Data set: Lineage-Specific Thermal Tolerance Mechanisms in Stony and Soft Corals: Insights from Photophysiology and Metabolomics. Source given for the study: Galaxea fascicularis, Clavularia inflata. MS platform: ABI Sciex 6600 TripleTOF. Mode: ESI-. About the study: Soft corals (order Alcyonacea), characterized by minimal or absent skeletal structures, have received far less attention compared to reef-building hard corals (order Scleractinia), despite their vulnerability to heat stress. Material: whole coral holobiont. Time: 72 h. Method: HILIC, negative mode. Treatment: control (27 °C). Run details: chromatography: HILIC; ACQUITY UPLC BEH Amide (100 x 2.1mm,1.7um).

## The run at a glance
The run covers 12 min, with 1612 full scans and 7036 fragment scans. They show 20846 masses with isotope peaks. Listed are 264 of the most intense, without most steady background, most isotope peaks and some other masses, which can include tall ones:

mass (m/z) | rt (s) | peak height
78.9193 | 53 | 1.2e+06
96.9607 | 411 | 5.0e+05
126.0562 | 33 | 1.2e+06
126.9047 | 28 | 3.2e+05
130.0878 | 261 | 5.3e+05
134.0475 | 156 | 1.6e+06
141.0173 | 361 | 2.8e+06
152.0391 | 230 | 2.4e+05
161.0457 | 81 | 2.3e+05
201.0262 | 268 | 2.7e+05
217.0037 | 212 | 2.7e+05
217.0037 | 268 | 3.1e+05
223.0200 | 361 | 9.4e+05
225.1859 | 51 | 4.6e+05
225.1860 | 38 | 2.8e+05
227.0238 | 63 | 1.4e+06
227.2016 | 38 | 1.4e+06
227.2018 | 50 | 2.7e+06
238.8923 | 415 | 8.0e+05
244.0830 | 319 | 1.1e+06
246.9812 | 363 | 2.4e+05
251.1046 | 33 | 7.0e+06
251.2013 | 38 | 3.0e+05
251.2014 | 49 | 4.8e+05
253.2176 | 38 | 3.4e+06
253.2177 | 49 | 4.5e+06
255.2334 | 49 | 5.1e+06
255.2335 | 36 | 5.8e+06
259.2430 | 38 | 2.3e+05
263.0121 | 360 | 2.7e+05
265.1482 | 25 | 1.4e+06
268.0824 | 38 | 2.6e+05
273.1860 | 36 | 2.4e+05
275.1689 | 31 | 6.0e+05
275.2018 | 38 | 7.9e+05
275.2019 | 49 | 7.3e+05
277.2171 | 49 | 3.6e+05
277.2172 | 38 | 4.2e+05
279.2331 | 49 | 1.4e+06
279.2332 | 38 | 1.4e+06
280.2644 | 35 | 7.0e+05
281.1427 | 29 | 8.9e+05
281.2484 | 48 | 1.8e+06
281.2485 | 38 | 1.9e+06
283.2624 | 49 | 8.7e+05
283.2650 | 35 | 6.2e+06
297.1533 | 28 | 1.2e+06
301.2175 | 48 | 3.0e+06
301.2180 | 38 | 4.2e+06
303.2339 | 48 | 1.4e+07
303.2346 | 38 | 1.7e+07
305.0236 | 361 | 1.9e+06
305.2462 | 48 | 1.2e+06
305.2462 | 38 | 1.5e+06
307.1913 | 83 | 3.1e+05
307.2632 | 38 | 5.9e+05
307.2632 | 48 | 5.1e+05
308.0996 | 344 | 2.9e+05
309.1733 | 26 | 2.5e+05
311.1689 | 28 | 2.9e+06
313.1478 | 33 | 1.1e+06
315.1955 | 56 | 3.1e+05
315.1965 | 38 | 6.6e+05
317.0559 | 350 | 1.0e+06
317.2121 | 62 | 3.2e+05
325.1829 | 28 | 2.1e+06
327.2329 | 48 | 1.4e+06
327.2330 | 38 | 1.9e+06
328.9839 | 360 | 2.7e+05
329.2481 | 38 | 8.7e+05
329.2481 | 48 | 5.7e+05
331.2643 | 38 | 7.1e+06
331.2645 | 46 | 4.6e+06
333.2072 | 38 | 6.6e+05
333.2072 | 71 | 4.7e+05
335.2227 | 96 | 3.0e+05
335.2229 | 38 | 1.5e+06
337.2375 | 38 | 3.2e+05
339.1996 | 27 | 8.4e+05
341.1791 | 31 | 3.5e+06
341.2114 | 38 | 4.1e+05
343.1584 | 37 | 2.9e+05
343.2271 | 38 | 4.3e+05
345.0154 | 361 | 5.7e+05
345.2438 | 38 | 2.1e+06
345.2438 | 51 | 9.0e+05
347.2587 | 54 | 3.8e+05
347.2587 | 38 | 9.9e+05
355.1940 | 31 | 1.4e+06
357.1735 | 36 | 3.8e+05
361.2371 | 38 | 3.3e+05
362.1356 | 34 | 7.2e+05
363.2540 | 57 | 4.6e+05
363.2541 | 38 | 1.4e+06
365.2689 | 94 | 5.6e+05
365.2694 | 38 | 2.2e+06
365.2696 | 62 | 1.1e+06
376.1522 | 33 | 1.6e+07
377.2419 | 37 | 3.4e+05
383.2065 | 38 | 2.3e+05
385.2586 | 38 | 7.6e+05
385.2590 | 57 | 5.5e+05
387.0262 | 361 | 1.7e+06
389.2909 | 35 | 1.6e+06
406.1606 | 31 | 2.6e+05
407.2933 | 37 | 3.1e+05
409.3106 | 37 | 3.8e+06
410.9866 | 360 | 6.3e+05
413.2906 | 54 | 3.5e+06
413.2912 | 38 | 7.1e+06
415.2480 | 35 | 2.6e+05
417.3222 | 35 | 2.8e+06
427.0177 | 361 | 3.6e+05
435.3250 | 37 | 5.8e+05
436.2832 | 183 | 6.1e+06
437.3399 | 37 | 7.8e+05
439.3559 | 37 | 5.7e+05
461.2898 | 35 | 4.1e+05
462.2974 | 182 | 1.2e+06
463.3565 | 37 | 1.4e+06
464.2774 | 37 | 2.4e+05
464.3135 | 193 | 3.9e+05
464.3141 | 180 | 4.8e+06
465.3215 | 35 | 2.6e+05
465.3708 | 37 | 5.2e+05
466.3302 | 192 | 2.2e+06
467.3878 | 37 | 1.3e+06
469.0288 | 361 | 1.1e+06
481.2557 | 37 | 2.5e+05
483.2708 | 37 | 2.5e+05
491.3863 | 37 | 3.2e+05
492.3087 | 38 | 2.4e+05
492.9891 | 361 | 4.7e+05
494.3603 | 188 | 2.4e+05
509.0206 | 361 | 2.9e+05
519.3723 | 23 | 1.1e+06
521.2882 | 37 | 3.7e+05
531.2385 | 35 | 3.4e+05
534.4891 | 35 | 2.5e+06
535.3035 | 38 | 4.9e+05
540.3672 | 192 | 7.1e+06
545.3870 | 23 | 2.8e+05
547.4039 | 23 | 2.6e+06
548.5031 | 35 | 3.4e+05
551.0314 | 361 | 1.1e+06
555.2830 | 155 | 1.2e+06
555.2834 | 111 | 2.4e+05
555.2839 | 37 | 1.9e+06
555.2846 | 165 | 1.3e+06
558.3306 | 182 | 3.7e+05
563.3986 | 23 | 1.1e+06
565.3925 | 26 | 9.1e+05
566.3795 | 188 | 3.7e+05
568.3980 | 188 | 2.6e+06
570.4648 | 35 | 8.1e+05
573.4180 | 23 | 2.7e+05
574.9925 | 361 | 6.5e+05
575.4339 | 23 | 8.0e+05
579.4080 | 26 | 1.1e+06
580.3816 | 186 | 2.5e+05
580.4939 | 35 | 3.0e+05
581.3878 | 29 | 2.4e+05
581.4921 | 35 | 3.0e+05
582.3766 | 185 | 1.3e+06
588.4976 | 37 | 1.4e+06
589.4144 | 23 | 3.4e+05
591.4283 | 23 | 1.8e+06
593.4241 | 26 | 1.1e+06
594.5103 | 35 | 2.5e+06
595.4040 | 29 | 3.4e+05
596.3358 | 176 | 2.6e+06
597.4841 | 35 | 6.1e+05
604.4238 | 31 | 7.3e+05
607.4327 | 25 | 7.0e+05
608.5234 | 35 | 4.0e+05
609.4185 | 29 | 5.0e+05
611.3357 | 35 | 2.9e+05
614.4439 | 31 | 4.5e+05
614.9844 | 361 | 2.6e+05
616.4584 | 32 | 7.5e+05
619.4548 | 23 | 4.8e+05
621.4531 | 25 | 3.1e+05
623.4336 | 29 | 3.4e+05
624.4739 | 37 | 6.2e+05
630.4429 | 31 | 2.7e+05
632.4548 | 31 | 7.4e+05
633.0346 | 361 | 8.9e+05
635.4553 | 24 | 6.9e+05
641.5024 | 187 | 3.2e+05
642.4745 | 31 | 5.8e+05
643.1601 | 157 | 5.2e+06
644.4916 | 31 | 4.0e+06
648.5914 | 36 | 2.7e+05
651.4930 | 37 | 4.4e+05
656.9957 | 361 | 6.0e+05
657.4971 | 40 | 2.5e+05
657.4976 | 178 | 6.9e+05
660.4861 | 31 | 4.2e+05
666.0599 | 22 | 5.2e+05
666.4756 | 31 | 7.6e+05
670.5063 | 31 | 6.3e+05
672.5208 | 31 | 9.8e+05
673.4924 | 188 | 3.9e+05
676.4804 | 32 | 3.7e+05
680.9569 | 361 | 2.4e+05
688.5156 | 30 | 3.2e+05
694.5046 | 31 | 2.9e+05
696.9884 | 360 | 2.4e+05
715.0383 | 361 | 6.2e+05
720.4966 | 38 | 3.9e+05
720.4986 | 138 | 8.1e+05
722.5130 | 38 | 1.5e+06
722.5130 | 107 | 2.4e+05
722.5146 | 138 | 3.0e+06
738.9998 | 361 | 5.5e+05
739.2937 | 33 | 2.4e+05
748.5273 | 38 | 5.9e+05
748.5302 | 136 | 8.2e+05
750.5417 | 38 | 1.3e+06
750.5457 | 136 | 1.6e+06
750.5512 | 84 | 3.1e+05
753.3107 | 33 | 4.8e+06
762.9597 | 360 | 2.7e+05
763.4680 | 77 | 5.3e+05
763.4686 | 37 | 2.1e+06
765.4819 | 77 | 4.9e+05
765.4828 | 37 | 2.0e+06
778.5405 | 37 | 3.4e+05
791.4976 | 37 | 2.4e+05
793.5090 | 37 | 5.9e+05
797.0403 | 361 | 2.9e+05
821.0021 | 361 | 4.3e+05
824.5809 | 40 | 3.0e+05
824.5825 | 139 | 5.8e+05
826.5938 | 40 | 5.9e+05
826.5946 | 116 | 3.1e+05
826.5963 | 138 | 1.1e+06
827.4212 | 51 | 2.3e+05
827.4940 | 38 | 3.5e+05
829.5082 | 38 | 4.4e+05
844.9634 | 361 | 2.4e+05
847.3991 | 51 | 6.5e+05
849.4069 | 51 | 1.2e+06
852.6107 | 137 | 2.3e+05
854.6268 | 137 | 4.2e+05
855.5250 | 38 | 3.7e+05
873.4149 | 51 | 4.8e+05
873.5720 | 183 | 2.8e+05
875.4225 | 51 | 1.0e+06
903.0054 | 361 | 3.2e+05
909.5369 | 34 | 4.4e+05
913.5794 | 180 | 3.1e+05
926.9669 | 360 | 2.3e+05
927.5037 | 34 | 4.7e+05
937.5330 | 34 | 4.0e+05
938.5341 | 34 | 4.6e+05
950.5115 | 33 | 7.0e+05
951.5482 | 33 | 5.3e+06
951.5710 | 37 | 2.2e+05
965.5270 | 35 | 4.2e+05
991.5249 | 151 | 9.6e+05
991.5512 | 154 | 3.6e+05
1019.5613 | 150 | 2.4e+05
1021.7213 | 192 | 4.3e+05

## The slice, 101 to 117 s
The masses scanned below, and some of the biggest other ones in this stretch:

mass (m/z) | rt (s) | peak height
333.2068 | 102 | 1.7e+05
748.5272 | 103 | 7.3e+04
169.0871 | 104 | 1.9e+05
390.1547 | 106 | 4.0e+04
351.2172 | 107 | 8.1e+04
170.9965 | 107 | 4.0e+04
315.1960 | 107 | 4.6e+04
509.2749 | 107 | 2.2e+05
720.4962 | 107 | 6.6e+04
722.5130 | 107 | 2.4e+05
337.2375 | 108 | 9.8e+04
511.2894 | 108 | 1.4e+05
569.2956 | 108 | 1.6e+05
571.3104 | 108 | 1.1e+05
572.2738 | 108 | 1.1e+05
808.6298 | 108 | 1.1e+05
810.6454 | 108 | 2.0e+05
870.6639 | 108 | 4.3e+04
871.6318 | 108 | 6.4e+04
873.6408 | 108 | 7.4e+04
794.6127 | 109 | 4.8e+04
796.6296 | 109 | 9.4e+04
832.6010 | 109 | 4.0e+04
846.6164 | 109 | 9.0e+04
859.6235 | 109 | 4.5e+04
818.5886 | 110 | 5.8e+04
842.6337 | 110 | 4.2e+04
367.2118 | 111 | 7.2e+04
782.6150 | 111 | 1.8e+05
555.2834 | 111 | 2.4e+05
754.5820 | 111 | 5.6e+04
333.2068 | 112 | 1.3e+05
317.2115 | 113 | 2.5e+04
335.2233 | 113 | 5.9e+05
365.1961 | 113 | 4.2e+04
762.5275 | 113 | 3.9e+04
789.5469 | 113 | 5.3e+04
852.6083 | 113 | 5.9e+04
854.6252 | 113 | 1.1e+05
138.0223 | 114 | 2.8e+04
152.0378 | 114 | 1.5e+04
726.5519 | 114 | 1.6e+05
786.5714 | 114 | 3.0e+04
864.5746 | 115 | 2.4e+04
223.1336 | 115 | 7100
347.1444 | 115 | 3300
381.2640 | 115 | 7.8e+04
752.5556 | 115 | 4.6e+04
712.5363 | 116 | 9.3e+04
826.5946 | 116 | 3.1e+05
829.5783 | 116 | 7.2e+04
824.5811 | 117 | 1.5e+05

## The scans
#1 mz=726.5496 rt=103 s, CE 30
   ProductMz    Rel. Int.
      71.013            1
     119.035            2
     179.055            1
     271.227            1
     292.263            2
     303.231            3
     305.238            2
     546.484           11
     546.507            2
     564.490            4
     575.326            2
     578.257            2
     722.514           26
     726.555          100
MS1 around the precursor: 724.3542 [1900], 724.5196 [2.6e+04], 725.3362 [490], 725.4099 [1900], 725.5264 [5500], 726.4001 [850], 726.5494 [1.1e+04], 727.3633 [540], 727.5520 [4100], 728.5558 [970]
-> The ion is C41H76NO9-.

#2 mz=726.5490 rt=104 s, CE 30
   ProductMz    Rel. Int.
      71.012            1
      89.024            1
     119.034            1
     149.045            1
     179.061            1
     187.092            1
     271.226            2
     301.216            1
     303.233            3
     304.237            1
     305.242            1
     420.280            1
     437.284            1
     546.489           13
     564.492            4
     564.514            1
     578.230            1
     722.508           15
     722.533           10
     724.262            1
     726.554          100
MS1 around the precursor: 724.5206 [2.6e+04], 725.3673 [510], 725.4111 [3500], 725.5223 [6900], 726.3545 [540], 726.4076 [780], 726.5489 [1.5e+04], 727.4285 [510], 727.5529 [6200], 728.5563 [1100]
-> The ion is C41H76NO9-.

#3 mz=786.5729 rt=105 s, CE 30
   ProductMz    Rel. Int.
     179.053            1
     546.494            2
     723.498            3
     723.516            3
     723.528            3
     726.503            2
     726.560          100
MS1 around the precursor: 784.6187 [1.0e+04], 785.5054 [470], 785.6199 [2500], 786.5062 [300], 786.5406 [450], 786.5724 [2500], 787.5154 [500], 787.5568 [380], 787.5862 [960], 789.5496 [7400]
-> Comes out with scan 1, and the two masses fit one molecule, C41H77NO9, as [M-H]- there and [M+CH3COO]- here. So this ion is probably C43H80NO11-.

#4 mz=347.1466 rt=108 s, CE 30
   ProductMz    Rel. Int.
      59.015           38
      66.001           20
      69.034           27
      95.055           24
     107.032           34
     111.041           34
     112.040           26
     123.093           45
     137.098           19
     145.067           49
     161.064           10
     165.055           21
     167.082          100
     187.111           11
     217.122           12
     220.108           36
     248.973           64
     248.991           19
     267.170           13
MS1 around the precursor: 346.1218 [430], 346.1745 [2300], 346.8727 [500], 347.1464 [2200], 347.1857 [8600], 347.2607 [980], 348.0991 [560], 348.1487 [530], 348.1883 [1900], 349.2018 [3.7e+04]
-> Neutral losses: C6H12O6 to 167.082. Small ions: 137.098 C9H13O-, 123.093 C7H11N2-, 112.040 C5H6NO2-. Formula: undetermined. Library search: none. The spectrum may be mixed.

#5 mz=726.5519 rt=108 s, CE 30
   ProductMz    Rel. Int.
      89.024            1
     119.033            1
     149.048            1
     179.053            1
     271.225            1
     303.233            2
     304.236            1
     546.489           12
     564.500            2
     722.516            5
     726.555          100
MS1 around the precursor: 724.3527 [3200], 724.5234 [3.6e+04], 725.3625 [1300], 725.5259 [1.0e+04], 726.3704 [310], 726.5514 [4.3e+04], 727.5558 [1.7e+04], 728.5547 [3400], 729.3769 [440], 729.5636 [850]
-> C41H76NO9-; most likely C41H77NO9 as [M-H]-. No structure assigned. Estimated probability 0.89. Class: Sphingolipids.
Fragment ions:
89.024 C3H5O3-
303.233 C20H31O2-
546.489 C35H64NO3-
564.500 C35H66NO4-
726.555 precursor

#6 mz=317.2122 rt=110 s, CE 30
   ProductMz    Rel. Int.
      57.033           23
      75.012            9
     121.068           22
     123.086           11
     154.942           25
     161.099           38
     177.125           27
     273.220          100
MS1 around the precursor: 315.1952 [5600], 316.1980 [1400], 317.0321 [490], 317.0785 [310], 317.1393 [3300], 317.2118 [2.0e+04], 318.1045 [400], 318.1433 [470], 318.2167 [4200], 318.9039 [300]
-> The ion is C20H29O3-. May be an in-source fragment. Much of the strong signal is not assigned to this ion.

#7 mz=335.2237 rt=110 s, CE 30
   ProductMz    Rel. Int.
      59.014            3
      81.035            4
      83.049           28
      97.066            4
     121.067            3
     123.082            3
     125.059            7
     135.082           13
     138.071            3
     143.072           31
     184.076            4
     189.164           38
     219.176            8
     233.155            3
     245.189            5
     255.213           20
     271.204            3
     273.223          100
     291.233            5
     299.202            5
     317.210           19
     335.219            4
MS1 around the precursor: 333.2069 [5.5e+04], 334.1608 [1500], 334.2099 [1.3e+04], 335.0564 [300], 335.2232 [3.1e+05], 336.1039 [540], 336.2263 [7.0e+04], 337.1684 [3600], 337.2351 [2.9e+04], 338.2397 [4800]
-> The ion is C20H31O4-. Estimated probability 0.97.
Fragment ions:
81.035 C5H5O-
135.082 C9H11O-
143.072 C7H11O3-
189.164 C14H21-
219.176 C15H23O-
255.213 C19H27-
273.223 C19H29O-
291.233 C19H31O2-
299.202 C20H27O2-
335.219 precursor

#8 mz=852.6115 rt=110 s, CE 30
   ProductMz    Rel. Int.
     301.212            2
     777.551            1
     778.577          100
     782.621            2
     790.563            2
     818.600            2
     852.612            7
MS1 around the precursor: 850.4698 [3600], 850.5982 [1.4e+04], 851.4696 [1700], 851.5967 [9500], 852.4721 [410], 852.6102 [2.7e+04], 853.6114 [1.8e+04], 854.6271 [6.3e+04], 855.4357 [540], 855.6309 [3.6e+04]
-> The ion is C48H87NO9P-. A better scan would help confirm this. Estimated probability 0.91.
Fragment ions:
778.577 C45H81NO7P-
852.612 precursor

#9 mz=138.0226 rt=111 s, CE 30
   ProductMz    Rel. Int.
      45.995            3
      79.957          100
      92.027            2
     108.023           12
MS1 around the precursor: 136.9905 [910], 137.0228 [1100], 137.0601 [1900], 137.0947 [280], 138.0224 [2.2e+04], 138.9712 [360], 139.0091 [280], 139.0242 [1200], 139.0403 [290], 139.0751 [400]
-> Tentatively Homotaurine, NCCCS(=O)(=O)O (C3H9NO3S, [M-H]-). Estimated probability 0.52.
Ranked candidates for C3H9NO3S [M-H]-:
Homotaurine, NCCCS(=O)(=O)O (0.52)
N-Methyltaurine, CNCCS(=O)(=O)O (0.09)
other (0.39)

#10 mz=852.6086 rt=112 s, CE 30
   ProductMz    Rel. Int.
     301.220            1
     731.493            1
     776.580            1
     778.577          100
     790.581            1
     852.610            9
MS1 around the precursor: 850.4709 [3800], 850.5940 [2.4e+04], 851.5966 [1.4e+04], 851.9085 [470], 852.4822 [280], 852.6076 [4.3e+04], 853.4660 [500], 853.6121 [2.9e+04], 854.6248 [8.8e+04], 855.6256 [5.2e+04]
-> Likely the lipid PC O-38:6 (C46H82NO7P, [M+CH3COO]-). The selected precursor is its M+2 isotope peak. Estimated probability 0.71.

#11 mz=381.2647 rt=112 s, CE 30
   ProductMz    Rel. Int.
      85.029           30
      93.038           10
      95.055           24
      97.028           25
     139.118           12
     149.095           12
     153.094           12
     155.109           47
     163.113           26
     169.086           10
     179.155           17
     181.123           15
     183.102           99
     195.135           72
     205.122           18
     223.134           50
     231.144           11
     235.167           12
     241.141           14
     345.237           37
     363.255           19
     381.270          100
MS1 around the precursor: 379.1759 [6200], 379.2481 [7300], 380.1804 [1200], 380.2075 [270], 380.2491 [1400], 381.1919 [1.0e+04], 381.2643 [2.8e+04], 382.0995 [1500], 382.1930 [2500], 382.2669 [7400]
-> C22H37O5-; most likely C22H38O5 as [M-H]-. No structure assigned. Estimated probability 0.82. Class: Fatty Acyls.
Fragment ions:
85.029 C4H5O2-
155.109 C9H15O2-
163.113 C11H15O-
181.123 C11H17O2-
183.102 C10H15O3-
223.134 C13H19O3-
363.255 C22H35O4-

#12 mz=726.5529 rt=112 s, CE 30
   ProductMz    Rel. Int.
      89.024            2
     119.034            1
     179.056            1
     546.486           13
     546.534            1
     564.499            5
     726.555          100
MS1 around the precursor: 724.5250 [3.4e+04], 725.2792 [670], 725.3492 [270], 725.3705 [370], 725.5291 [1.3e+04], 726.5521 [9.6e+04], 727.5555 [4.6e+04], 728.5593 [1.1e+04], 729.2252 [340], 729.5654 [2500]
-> C41H76NO9-; most likely C41H77NO9 as [M-H]-. No structure assigned. Estimated probability 0.98. Class: Sphingolipids.
Fragment ions:
89.024 C3H5O3-
179.056 C6H11O6-
564.499 C35H66NO4-
726.555 precursor

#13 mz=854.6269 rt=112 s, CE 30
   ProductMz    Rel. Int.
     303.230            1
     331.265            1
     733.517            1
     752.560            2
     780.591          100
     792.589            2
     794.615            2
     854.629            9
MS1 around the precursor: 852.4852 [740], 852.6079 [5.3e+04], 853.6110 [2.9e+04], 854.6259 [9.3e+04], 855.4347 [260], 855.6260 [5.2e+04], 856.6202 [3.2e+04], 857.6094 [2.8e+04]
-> The ion is C48H89NO9P-. Estimated probability 0.94. Class: Glycerophospholipids.
Fragment ions:
780.591 C45H83NO7P-
854.629 precursor

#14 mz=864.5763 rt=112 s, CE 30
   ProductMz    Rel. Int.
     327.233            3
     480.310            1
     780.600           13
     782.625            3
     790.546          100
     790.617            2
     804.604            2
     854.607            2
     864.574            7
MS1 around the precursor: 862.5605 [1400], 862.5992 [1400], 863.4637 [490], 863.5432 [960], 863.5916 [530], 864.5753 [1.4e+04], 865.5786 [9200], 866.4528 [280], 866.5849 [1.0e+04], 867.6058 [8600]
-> The ion is C48H83NO10P-.

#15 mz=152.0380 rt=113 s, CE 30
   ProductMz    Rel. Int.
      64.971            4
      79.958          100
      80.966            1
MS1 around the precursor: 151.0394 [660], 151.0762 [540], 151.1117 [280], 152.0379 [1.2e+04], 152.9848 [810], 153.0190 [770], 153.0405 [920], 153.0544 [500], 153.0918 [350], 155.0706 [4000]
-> Ion formula probably C4H10NO3S-. Estimated probability 0.51.
Ranked candidates for C4H11NO3S [M-H]-:
methyl(propan-2-yl)sulfamic acid, CC(C)N(C)S(=O)(=O)O (in silico) (0.07)
2-(Dimethylamino)ethanesulfonic acid, CN(C)CCS(=O)(=O)O (0.03)
other (0.90)

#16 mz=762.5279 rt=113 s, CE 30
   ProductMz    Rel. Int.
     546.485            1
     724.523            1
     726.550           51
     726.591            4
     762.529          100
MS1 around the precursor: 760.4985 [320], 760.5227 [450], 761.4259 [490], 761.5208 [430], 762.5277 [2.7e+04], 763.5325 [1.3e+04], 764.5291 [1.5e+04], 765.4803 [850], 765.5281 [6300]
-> Appears at about the same time as scan 5, and the two masses fit one molecule, C41H77NO9, as [M-H]- there and [M+Cl]- here. Likely the lipid HexCer 35:2;O3 (C41H77NO9, [M+Cl]-). This ion alone may not settle the call. Estimated probability 0.90.
Fragment ions:
726.550 C41H76NO9-
762.529 precursor

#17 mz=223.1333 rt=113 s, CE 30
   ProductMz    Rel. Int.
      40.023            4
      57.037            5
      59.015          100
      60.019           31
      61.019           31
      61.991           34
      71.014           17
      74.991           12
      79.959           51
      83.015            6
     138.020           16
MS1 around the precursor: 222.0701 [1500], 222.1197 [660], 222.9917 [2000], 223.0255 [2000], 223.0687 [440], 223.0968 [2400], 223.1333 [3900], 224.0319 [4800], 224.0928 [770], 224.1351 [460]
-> Comes out with scan 11, which has this ion among its fragments, so it may be a piece formed before the scan. Without that clue: Ion formula probably C13H19O3-. May be an in-source fragment. Much of the strong signal is not assigned to this ion. The spectrum may be mixed.

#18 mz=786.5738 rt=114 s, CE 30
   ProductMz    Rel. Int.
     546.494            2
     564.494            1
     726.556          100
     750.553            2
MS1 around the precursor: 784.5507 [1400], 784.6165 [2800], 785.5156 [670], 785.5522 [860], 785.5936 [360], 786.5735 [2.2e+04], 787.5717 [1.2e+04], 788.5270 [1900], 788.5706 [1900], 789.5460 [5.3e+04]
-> Comes out with scan 16, and the two masses fit one molecule, C41H77NO9, as [M+Cl]- there and [M+CH3COO]- here. That would make the ion C43H80NO11-.
Fragment ions:
726.556 C41H76NO9-

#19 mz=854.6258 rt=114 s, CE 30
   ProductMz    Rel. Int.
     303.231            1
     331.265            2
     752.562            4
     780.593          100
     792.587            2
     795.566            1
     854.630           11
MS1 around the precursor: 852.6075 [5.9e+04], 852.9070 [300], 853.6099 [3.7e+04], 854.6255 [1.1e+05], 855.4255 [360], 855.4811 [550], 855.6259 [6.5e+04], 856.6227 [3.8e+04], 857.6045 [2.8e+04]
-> C48H89NO9P-; most likely C46H86NO7P as [M+CH3COO]-. No structure assigned. Estimated probability 0.84. Class: Glycerophospholipids.
Fragment ions:
780.593 C45H83NO7P-
854.630 precursor

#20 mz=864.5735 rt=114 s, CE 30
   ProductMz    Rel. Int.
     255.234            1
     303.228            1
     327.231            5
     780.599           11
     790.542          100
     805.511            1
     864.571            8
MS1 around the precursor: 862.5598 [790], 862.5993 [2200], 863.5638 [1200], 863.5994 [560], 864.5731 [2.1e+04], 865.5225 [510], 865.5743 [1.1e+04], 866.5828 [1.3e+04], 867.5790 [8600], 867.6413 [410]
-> Likely the lipid PC 38:6 (C46H80NO8P, [M+CH3COO]-). Estimated probability 0.83.
Fragment ions:
790.542 C45H77NO8P-
864.571 precursor

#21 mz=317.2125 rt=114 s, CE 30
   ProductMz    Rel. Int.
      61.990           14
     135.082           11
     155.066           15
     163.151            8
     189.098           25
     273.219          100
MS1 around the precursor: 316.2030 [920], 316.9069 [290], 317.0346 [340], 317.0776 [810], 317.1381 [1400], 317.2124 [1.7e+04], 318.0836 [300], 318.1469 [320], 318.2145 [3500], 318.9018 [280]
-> The ion is C20H29O3-. May be an in-source fragment.

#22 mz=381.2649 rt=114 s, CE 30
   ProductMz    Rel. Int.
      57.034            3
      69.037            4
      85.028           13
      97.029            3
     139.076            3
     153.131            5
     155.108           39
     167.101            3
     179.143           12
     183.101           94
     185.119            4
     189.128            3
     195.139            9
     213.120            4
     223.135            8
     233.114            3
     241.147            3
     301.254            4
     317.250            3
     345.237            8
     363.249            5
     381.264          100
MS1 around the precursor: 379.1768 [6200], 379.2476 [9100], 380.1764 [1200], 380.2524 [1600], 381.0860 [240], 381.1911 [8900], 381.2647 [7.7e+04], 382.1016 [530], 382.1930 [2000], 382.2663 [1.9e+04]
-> The ion is C22H37O5-. A better scan would help confirm this.

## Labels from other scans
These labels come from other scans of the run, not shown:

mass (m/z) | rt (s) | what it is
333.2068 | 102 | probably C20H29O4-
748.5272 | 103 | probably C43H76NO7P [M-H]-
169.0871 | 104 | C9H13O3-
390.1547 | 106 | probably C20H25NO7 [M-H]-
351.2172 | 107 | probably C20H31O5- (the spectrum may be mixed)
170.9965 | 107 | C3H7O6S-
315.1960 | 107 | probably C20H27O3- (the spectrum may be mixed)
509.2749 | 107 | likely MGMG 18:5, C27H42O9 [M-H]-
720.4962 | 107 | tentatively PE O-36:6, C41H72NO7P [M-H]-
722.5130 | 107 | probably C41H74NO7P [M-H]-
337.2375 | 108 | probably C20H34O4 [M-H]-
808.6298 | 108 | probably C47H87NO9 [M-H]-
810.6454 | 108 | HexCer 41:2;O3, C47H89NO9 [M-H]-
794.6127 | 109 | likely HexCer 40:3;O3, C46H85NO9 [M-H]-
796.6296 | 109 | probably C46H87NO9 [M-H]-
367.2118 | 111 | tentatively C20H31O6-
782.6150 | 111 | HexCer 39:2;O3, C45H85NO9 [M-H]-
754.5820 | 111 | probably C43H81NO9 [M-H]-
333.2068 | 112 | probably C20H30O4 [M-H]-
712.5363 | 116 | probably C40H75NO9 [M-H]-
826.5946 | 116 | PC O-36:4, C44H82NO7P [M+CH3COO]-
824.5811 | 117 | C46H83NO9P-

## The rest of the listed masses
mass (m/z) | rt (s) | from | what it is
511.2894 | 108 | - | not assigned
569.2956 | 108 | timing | probably [M+CH3COO]- of the molecule that gives 509.2749 (likely MGMG 18:5)
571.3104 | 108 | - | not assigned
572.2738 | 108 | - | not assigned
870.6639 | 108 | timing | probably [M+CH3COO]- of the molecule that gives 810.6454 (HexCer 41:2;O3)
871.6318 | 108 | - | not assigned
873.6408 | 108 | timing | probably [M+NO3]- of the molecule that gives 810.6454 (HexCer 41:2;O3)
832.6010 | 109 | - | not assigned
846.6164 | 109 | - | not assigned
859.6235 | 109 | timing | probably [M+NO3]- of the molecule that gives 796.6296 (C46H87NO9)
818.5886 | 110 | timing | probably [M+Cl]- of the molecule that gives 782.6150 (HexCer 39:2;O3)
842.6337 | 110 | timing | probably [M+CH3COO]- of the molecule that gives 782.6150 (HexCer 39:2;O3)
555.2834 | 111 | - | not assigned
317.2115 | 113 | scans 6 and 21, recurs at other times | probably C20H29O3- (the spectrum may be mixed) (perhaps background, or a peak's tail)
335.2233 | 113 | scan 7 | C20H31O4-
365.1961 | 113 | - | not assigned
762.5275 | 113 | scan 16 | likely HexCer 35:2;O3, C41H77NO9 [M+Cl]-
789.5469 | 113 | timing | probably [M+NO3]- of the molecule that gives 762.5275 (likely HexCer 35:2;O3)
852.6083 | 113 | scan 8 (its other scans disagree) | probably C48H87NO9P-
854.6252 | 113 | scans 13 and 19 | probably C46H86NO7P [M+CH3COO]-
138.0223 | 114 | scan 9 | tentatively Homotaurine, C3H9NO3S [M-H]-
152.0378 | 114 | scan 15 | tentatively C4H10NO3S-
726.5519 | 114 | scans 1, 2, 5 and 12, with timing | probably [M-H]- of the molecule that gives 762.5275 (likely HexCer 35:2;O3)
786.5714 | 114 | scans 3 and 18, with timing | probably [M+CH3COO]- of the molecule that gives 762.5275 (likely HexCer 35:2;O3)
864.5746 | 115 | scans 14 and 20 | likely PC 38:6, C46H80NO8P [M+CH3COO]-
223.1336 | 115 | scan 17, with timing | C13H19O3-, probably an in-source fragment of the molecule that gives 381.2640 (C22H38O5)
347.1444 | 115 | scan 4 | not assigned
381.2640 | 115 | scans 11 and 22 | probably C22H38O5 [M-H]-
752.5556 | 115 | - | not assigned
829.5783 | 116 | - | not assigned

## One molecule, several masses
- At 107 s, 2 masses probably come from one molecule, likely MGMG 18:5 (C27H42O9): 509.2749 [M-H]- and 569.2956 [M+CH3COO]-.
- At 108 s, 3 masses probably come from one molecule, HexCer 41:2;O3 (C47H89NO9): 810.6454 [M-H]-, 870.6639 [M+CH3COO]- and 873.6408 [M+NO3]-.
- At 109 s, 2 masses probably come from one molecule, C46H87NO9: 796.6296 [M-H]- and 859.6235 [M+NO3]-.
- At 111 s, 3 masses probably come from one molecule, HexCer 39:2;O3 (C45H85NO9): 782.6150 [M-H]-, 842.6337 [M+CH3COO]- and 818.5886 [M+Cl]-.
- At 113 s, 4 masses probably come from one molecule, likely HexCer 35:2;O3 (C41H77NO9): 762.5275 [M+Cl]-, 726.5519 [M-H]-, 786.5714 [M+CH3COO]- and 789.5469 [M+NO3]-.
- At 115 s, 2 masses probably come from one molecule, C22H38O5: 381.2640 [M-H]- and 223.1336 fragment.